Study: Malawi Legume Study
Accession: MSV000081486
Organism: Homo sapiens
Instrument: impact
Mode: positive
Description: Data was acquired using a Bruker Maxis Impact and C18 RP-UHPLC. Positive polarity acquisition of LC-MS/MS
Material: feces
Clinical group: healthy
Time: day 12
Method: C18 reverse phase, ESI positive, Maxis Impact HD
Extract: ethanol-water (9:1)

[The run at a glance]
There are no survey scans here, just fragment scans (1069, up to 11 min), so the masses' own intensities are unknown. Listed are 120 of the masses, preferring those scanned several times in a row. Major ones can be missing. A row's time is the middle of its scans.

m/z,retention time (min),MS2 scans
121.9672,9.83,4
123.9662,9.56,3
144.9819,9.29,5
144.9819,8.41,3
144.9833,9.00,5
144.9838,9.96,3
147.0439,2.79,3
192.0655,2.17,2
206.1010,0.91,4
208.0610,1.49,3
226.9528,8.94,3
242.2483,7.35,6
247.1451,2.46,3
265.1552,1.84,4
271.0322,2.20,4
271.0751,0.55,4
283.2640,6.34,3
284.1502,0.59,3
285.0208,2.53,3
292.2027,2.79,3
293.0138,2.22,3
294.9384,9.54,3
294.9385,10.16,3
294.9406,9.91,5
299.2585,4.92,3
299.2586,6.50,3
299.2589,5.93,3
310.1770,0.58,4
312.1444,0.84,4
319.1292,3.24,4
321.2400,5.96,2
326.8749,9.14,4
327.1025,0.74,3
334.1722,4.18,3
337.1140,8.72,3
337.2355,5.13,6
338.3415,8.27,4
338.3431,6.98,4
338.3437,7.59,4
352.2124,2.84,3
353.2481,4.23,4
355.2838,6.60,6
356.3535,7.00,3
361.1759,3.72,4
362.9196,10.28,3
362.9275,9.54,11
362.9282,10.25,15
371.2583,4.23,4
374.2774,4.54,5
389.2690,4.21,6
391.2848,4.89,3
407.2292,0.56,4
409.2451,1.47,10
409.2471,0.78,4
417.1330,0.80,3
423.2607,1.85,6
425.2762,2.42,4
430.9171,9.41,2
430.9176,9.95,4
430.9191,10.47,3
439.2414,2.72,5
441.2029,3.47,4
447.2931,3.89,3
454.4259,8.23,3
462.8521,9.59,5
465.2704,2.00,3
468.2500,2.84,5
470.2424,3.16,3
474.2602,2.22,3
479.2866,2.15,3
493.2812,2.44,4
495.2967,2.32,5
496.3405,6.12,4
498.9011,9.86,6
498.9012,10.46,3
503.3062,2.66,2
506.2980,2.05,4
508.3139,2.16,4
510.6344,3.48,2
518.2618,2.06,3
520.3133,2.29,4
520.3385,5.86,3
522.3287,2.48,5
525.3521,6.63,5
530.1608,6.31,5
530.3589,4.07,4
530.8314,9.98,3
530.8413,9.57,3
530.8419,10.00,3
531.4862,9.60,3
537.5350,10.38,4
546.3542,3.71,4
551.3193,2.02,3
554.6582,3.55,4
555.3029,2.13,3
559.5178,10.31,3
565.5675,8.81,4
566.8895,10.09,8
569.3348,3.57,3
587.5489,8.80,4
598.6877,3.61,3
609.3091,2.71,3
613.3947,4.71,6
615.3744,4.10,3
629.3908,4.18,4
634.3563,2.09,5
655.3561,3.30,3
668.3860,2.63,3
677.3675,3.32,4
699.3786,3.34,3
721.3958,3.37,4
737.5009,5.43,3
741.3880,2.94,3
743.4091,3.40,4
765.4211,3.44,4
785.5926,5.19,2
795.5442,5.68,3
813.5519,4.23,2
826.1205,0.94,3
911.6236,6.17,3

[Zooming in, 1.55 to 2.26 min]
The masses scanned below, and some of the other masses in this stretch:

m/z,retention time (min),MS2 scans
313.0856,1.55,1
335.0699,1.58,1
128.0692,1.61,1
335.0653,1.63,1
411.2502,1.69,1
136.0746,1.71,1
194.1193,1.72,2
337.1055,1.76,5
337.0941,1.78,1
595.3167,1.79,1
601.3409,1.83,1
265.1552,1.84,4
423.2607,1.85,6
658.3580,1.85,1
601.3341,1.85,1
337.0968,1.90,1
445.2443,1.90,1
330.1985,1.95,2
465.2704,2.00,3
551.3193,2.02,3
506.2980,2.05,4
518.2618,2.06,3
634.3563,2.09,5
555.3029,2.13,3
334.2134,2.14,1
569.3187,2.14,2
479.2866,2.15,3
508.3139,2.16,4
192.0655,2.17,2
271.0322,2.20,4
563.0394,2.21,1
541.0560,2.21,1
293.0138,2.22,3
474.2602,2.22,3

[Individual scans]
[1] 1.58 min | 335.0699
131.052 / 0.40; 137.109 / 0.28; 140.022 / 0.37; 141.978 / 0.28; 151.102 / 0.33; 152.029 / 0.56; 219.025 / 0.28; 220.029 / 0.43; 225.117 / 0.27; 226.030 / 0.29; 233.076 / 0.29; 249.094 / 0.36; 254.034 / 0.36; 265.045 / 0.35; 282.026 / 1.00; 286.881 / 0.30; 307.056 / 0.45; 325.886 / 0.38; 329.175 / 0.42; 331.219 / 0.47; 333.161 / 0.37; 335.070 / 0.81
Tentative composition C13H16N2NaO5S+. This ion alone may not settle the call.

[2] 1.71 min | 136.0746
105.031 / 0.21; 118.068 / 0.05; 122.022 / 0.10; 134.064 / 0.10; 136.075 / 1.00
Tentative composition C8H10NO+. A better scan would help confirm this.

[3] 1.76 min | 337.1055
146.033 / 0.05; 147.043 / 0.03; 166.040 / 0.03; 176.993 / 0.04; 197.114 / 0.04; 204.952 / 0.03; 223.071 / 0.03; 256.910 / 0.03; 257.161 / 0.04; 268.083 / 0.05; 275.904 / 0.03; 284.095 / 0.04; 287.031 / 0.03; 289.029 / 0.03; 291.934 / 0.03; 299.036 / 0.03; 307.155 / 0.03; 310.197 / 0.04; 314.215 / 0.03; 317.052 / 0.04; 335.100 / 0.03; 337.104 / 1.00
Tentative composition C18H18NaO5+.

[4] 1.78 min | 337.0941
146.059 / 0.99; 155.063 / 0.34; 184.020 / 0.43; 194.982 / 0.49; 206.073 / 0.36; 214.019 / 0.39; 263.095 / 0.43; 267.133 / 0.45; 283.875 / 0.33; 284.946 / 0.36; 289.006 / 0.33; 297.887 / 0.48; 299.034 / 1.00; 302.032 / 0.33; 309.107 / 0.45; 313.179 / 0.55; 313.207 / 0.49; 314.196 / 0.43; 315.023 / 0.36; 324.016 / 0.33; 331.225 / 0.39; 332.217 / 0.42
Neutral losses: C2H2O3 to 263.095.

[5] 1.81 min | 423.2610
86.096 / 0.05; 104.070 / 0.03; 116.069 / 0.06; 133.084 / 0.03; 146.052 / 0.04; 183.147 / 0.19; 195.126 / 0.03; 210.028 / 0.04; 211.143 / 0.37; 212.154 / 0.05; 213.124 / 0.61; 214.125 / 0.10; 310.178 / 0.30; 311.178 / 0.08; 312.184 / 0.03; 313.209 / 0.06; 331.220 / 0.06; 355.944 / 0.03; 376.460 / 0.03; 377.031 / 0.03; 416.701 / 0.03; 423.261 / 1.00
Ion C21H35N4O5+, likely [M+H]+ of C21H34N4O5; structure open. Estimated probability 0.92.
Peaks:
m/z 86.096 C5H12N+
m/z 104.070 C4H10NO2+
m/z 211.143 C11H19N2O2+
m/z 213.124 C10H17N2O3+
m/z 331.220 C16H31N2O5+ (C5H4N2 lost)
m/z 423.261 C21H35N4O5+ precursor
Possible structures for C21H34N4O5 [M+H]+ (probability):
0.10 CC(C)CC(N)C(=O)N1CCCC1C(=O)N1CCCC1C(=O)N1CCCC1C(=O)O (in silico)
0.09 CCC(C)C(N)C(=O)N1CCCC1C(=O)N1CCCC1C(=O)N1CCCC1C(=O)O (in silico)
0.81 not listed

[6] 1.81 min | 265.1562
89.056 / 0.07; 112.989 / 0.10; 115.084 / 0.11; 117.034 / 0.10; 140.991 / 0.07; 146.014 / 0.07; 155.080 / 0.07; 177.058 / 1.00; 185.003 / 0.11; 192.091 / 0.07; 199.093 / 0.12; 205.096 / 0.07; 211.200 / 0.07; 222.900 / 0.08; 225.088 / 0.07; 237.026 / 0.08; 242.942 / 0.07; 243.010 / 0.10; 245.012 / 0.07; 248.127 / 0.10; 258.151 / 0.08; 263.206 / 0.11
Tentative composition C14H21N2O3+. Much of the strong signal is not assigned to this ion.

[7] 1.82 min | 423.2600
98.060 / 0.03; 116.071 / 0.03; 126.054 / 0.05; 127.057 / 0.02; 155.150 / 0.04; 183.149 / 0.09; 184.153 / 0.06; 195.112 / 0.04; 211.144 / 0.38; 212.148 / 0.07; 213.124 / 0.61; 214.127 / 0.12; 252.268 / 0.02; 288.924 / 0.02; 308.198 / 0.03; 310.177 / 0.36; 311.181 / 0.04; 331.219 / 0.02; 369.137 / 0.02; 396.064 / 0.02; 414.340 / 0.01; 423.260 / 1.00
Ion C21H35N4O5+, likely [M+H]+ of C21H34N4O5; structure open. Estimated probability 0.95. Likely class: Polypeptides.
Peaks:
m/z 98.060 C5H8NO+
m/z 116.071 C5H10NO2+
m/z 126.054 C6H8NO2+
m/z 183.149 C10H19N2O+
m/z 195.112 C10H15N2O2+
m/z 211.144 C11H19N2O2+
m/z 213.124 C10H17N2O3+
m/z 310.177 C15H24N3O4+
m/z 423.260 C21H35N4O5+ precursor
Possible structures for C21H34N4O5 [M+H]+ (probability):
0.12 CC(C)CC(N)C(=O)N1CCCC1C(=O)N1CCCC1C(=O)N1CCCC1C(=O)O (in silico)
0.09 CCC(C)C(N)C(=O)N1CCCC1C(=O)N1CCCC1C(=O)N1CCCC1C(=O)O (in silico)
0.79 not listed

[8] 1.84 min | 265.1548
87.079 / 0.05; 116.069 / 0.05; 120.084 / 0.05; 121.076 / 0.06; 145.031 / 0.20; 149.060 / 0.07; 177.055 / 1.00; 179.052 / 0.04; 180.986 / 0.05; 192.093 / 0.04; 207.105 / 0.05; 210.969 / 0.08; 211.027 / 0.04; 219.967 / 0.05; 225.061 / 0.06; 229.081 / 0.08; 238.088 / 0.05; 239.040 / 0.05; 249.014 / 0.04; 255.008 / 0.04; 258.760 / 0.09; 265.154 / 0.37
[M+H]+ of C14H20N2O3; a weak lead is Feruloylputrescine, COc1cc(C=CC(=O)NCCCCN)ccc1O or something close to it. Estimated probability 0.58.
Peaks:
m/z 121.076 C7H9N2+
m/z 149.060 C9H9O2+
m/z 177.055 C10H9O3+ (C4H12N2 lost)
m/z 265.154 C14H21N2O3+ precursor
Possible structures for C14H20N2O3 [M+H]+ (probability):
0.45 Feruloylputrescine, COc1cc(C=CC(=O)NCCCCN)ccc1O
0.15 COc1ccc(C=CC(=O)NCCCCN)cc1O
0.40 not listed

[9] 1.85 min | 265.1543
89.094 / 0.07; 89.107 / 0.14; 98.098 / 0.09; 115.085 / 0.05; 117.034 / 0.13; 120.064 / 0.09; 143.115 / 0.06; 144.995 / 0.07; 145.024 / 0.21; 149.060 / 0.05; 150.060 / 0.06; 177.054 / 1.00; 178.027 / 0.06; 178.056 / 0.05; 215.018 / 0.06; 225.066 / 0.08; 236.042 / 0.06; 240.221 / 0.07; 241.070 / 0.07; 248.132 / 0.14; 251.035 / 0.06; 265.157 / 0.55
Likely Feruloylputrescine, COc1cc(C=CC(=O)NCCCCN)ccc1O or a close isomer (C14H20N2O3, [M+H]+). Estimated probability 0.74. Likely class: Cinnamic acids and derivatives.
Peaks:
m/z 89.107 C4H13N2+
m/z 98.098 C6H12N+
m/z 117.034 C8H5O+
m/z 149.060 C9H9O2+
m/z 177.054 C10H9O3+ (C4H12N2 lost)
m/z 265.157 C14H21N2O3+ precursor
Possible structures for C14H20N2O3 [M+H]+ (probability):
0.45 Feruloylputrescine, COc1cc(C=CC(=O)NCCCCN)ccc1O
0.24 COc1ccc(C=CC(=O)NCCCCN)cc1O
0.31 not listed

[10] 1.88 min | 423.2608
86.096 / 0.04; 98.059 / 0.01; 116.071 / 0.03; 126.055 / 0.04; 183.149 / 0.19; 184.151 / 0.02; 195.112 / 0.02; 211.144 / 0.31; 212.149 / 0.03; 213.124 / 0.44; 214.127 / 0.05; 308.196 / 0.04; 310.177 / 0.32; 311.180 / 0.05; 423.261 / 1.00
Ion C21H35N4O5+, likely [M+H]+ of C21H34N4O5; structure open. Estimated probability 0.99. Likely class: Polypeptides.
Peaks:
m/z 86.096 C5H12N+
m/z 116.071 C5H10NO2+
m/z 126.055 C6H8NO2+
m/z 183.149 C10H19N2O+
m/z 195.112 C10H15N2O2+
m/z 211.144 C11H19N2O2+
m/z 213.124 C10H17N2O3+
m/z 308.196 C16H26N3O3+
m/z 310.177 C15H24N3O4+
m/z 423.261 C21H35N4O5+ precursor
Possible structures for C21H34N4O5 [M+H]+ (probability):
0.12 CC(C)CC(N)C(=O)N1CCCC1C(=O)N1CCCC1C(=O)N1CCCC1C(=O)O (in silico)
0.09 CCC(C)C(N)C(=O)N1CCCC1C(=O)N1CCCC1C(=O)N1CCCC1C(=O)O (in silico)
0.79 not listed

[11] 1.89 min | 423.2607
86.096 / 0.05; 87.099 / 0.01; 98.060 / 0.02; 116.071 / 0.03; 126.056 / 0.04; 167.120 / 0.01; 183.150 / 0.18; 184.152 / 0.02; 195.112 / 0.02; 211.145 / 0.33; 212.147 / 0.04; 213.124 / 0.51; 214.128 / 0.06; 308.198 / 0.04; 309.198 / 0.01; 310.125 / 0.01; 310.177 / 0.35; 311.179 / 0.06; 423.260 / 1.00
Ion C21H35N4O5+, likely [M+H]+ of C21H34N4O5; structure open. Estimated probability 0.99. Likely class: Polypeptides.
Peaks:
m/z 86.096 C5H12N+
m/z 116.071 C5H10NO2+
m/z 126.056 C6H8NO2+
m/z 183.150 C10H19N2O+
m/z 195.112 C10H15N2O2+
m/z 211.145 C11H19N2O2+
m/z 213.124 C10H17N2O3+
m/z 308.198 C16H26N3O3+
m/z 310.177 C15H24N3O4+
m/z 423.260 C21H35N4O5+ precursor
Possible structures for C21H34N4O5 [M+H]+ (probability):
0.12 CC(C)CC(N)C(=O)N1CCCC1C(=O)N1CCCC1C(=O)N1CCCC1C(=O)O (in silico)
0.09 CCC(C)C(N)C(=O)N1CCCC1C(=O)N1CCCC1C(=O)N1CCCC1C(=O)O (in silico)
0.79 not listed

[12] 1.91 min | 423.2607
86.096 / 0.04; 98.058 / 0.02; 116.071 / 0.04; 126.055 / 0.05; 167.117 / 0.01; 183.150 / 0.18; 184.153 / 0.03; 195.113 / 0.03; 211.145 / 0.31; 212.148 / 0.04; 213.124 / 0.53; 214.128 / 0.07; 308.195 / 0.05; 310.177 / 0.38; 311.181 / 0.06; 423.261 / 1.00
Ion C21H35N4O5+, likely [M+H]+ of C21H34N4O5; structure open. Estimated probability 0.99. Likely class: Polypeptides.
Peaks:
m/z 86.096 C5H12N+
m/z 116.071 C5H10NO2+
m/z 126.055 C6H8NO2+
m/z 183.150 C10H19N2O+
m/z 195.113 C10H15N2O2+
m/z 211.145 C11H19N2O2+
m/z 213.124 C10H17N2O3+
m/z 308.195 C16H26N3O3+
m/z 310.177 C15H24N3O4+
m/z 423.261 C21H35N4O5+ precursor
Possible structures for C21H34N4O5 [M+H]+ (probability):
0.12 CC(C)CC(N)C(=O)N1CCCC1C(=O)N1CCCC1C(=O)N1CCCC1C(=O)O (in silico)
0.09 CCC(C)C(N)C(=O)N1CCCC1C(=O)N1CCCC1C(=O)N1CCCC1C(=O)O (in silico)
0.79 not listed

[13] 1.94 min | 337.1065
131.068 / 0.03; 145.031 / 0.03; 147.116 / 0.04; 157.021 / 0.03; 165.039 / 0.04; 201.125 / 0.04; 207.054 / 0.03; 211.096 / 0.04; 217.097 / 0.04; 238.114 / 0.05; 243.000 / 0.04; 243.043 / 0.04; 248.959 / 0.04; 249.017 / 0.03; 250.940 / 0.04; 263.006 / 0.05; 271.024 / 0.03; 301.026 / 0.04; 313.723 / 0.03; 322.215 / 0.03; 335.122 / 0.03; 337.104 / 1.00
Tentative composition C18H18NaO5+. This ion alone may not settle the call.

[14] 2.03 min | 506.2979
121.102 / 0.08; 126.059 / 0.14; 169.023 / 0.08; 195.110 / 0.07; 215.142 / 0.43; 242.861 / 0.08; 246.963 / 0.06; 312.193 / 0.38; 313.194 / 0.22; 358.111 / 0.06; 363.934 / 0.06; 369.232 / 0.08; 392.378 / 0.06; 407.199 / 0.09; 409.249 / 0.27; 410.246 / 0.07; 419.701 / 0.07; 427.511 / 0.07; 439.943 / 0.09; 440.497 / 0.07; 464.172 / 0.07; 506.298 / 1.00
Low-mass fragments fit 169.023 C6H5N2O4+, 121.102 C9H13+.

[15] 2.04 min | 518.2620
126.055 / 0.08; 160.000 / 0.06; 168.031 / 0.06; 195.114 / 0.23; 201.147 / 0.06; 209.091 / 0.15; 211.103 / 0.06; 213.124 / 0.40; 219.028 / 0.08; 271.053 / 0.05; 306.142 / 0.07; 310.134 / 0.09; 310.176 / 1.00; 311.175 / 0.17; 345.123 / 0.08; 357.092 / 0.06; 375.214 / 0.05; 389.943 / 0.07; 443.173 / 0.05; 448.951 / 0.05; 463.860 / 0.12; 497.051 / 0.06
Ion C25H36N5O7+, likely [M+H]+ of C25H35N5O7; structure open. A better scan would help confirm this. Estimated probability 0.89.
Peaks:
m/z 126.055 C6H8NO2+
m/z 160.000 C3H2N3O5+
m/z 195.114 C10H15N2O2+
m/z 209.091 C10H13N2O3+
m/z 211.103 C5H15N4O5+
m/z 213.124 C10H17N2O3+
m/z 306.142 C10H20N5O6+
m/z 310.134 C9H20N5O7+
m/z 310.176 C15H24N3O4+
m/z 311.175 C19H23N2O2+
Possible structures for C25H35N5O7 [M+H]+ (probability):
0.15 O=C1CCC(C(=O)N2CCCC2C(=O)N2CCCC2C(=O)N2CCCC2C(=O)N2CCCC2C(=O)O)N1 (in silico)
0.85 not listed

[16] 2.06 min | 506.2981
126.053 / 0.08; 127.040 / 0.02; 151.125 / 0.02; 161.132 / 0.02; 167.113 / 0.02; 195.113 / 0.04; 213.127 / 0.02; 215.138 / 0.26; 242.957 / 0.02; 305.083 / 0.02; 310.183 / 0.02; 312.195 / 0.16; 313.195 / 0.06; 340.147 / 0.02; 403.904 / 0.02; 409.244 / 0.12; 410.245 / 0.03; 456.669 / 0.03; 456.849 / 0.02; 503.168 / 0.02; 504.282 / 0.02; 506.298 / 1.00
Low-mass fragments fit 161.132 C12H17+, 127.040 C6H7O3+.

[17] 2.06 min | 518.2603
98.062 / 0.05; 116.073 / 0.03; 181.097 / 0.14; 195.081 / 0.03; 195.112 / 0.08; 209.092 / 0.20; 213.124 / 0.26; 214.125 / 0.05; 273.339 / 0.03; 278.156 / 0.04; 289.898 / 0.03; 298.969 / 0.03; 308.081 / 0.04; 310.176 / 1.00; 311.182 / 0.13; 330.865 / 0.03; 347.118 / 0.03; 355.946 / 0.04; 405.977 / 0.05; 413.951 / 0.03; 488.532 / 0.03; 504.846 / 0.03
Ion C25H36N5O7+, likely [M+H]+ of C25H35N5O7; structure open. Estimated probability 0.90.
Peaks:
m/z 181.097 C9H13N2O2+
m/z 195.112 C10H15N2O2+
m/z 209.092 C10H13N2O3+
m/z 213.124 C10H17N2O3+
m/z 310.176 C15H24N3O4+
Possible structures for C25H35N5O7 [M+H]+ (probability):
0.18 O=C1CCC(C(=O)N2CCCC2C(=O)N2CCCC2C(=O)N2CCCC2C(=O)N2CCCC2C(=O)O)N1 (in silico)
0.82 not listed

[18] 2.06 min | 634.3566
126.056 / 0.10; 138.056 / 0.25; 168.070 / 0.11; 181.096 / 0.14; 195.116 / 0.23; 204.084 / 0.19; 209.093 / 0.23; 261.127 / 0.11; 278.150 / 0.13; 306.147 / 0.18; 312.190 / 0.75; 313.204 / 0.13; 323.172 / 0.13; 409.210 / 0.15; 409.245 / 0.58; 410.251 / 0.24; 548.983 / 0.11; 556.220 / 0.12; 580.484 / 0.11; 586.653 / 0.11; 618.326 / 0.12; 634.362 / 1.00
Low-mass fragments fit 138.056 C7H8NO2+, 126.056 C6H8NO2+.

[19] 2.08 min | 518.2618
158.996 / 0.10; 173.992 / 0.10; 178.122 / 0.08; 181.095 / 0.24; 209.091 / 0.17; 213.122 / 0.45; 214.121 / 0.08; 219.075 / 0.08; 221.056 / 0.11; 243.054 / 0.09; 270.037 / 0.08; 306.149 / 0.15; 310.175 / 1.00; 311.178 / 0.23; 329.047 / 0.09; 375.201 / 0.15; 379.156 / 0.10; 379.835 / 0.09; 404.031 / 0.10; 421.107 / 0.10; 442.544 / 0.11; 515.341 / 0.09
Ion C25H36N5O7+, likely [M+H]+ of C25H35N5O7; structure open. A better scan would help confirm this. Estimated probability 0.89.
Peaks:
m/z 178.122 C11H16NO+
m/z 209.091 C10H13N2O3+
m/z 221.056 C10H9N2O4+
m/z 270.037 C9H8N3O7+
m/z 306.149 C20H20NO2+
m/z 310.175 C15H24N3O4+
m/z 375.201 C19H27N4O4+
Possible structures for C25H35N5O7 [M+H]+ (probability):
0.15 O=C1CCC(C(=O)N2CCCC2C(=O)N2CCCC2C(=O)N2CCCC2C(=O)N2CCCC2C(=O)O)N1 (in silico)
0.85 not listed

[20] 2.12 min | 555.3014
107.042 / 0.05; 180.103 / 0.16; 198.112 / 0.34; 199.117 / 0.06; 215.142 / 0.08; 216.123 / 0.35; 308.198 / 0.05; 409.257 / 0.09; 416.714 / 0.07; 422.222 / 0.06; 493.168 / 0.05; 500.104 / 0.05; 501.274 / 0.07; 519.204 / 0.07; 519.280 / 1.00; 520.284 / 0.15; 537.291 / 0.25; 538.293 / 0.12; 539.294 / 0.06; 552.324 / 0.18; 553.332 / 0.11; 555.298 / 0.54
Neutral losses: H2O to 537.291, 2 H2O to 519.280.

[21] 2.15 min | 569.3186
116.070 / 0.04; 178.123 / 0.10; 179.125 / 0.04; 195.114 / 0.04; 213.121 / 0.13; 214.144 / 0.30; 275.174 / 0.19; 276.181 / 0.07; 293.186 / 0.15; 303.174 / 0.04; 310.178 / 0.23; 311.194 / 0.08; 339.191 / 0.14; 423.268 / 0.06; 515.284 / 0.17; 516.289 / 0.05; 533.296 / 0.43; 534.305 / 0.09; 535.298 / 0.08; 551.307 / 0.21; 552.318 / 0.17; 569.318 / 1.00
Neutral losses: H2O to 551.307, 2 H2O to 533.296, 3 H2O to 515.284. Low-mass fragments fit 116.070 C5H10NO2+. Candidate ion formulas, none certain: C27H45N4O9+ 0.24.

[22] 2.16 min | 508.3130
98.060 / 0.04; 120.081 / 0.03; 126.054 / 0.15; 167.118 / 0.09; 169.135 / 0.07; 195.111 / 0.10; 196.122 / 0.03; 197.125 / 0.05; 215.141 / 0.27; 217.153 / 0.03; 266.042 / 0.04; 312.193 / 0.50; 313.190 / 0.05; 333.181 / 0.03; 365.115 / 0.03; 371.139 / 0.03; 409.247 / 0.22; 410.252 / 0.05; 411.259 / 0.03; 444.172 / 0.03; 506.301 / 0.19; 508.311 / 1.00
Low-mass fragments fit 169.135 C9H17N2O+, 120.081 C8H10N+.

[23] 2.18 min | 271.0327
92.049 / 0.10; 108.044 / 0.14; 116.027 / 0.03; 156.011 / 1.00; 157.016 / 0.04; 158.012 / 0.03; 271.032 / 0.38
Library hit: sulfamethizole; C9H10N4O2S2; [M+H]+; c1cc(N)ccc1S(=O)(=O)Nc1nnc(C)s1. (Benzenoids > Benzene and substituted derivatives).
Peaks:
m/z 92.049 C6H6N+
m/z 108.044 C6H6NO+
m/z 116.027 C3H6N3S+
m/z 156.011 C6H6NO2S+
m/z 271.032 C9H11N4O2S2+ precursor

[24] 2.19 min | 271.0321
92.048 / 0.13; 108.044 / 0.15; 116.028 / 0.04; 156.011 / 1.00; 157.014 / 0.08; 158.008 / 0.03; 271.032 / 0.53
C9H10N4O2S2, seen as [M+H]+. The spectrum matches sulfamethizole, Cc1nnc(NS(=O)(=O)c2ccc(N)cc2)s1 (MSI level 2). (Benzene and substituted derivatives).
Peaks:
m/z 92.048 C6H6N+
m/z 108.044 C6H6NO+
m/z 116.028 C3H6N3S+
m/z 156.011 C6H6NO2S+
m/z 158.008 C6H8NS2+
m/z 271.032 C9H11N4O2S2+ precursor

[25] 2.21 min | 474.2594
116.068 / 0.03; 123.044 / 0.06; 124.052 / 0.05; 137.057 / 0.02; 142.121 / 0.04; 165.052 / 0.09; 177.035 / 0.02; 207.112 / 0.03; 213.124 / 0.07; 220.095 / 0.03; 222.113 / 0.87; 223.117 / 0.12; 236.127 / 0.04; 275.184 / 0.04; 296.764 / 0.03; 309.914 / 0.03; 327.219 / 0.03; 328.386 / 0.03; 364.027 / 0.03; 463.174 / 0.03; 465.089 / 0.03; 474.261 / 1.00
[M+H]+ of C25H35N3O6; a weak lead is Di-dihydrocaffeoyl spermidine, O=C(CCc1ccc(O)c(O)c1)NCCCCNCCCNC(=O)CCc1ccc(O)c(O)c1 or something close to it. Estimated probability 0.58.
Peaks:
m/z 123.044 C7H7O2+
m/z 124.052 C5H6N3O+
m/z 142.121 C8H16NO+
m/z 213.124 C10H17N2O3+
m/z 222.113 C12H16NO3+
m/z 236.127 C13H18NO3+
m/z 275.184 C14H27O5+
m/z 474.261 C25H36N3O6+ precursor
Possible structures for C25H35N3O6 [M+H]+ (probability):
0.34 Di-dihydrocaffeoyl spermidine, O=C(CCc1ccc(O)c(O)c1)NCCCCNCCCNC(=O)CCc1ccc(O)c(O)c1
0.07 NCCCCN(CCCNC(=O)CCc1ccc(O)c(O)c1)C(=O)CCc1ccc(O)c(O)c1
0.59 not listed

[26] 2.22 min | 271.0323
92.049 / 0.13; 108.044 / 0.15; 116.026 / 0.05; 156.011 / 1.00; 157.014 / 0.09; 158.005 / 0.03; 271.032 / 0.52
[M+H]+ of sulfamethizole (C9H10N4O2S2); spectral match. Cc1nnc(NS(=O)(=O)c2ccc(N)cc2)s1.
Peaks:
m/z 92.049 C6H6N+
m/z 108.044 C6H6NO+
m/z 156.011 C6H6NO2S+
m/z 271.032 C9H11N4O2S2+ precursor

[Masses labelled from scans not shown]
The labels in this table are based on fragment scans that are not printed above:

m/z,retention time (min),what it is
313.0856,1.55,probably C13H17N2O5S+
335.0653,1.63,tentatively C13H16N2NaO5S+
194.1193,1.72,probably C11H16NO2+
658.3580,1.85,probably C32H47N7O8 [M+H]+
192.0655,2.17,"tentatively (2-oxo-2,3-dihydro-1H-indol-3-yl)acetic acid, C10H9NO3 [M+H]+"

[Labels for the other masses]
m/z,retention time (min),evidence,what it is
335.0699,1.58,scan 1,tentatively C13H16N2NaO5S+
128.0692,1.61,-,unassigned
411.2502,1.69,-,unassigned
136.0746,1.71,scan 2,tentatively C8H10NO+
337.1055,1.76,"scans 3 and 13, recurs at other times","tentatively C18H18NaO5+ (perhaps background, or a peak's tail)"
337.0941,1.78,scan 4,unassigned
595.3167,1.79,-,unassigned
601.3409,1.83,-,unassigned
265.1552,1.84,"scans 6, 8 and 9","likely Feruloylputrescine or an isomer, C14H20N2O3 [M+H]+"
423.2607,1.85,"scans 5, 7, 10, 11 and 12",probably C21H34N4O5 [M+H]+
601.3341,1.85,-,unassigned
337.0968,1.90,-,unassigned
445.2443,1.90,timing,probably [M+Na]+ of the molecule that gives 423.2607 (C21H34N4O5)
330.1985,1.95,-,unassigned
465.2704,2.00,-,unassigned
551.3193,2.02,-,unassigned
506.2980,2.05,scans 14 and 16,unassigned
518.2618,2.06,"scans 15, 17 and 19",probably C25H35N5O7 [M+H]+
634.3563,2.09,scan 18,unassigned
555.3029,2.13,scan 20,unassigned
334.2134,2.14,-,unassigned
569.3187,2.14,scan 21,unassigned
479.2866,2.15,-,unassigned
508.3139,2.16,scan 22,unassigned
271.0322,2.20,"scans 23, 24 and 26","putatively sulfamethizole, C9H10N4O2S2 [M+H]+, often an added standard"
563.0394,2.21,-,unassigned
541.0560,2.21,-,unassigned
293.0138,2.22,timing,"probably [M+Na]+ of the molecule that gives 271.0322 (putatively sulfamethizole), often an added standard"
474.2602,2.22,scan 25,"tentatively Di-dihydrocaffeoyl spermidine or an isomer, C25H35N3O6 [M+H]+"

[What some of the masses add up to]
- At 1.85 min, 2 masses probably come from one molecule, C21H34N4O5: 423.2607 [M+H]+ and 445.2443 [M+Na]+.
- At 2.20 min, 2 masses probably come from one molecule, putatively sulfamethizole (C9H10N4O2S2), often an added standard: 271.0322 [M+H]+ and 293.0138 [M+Na]+.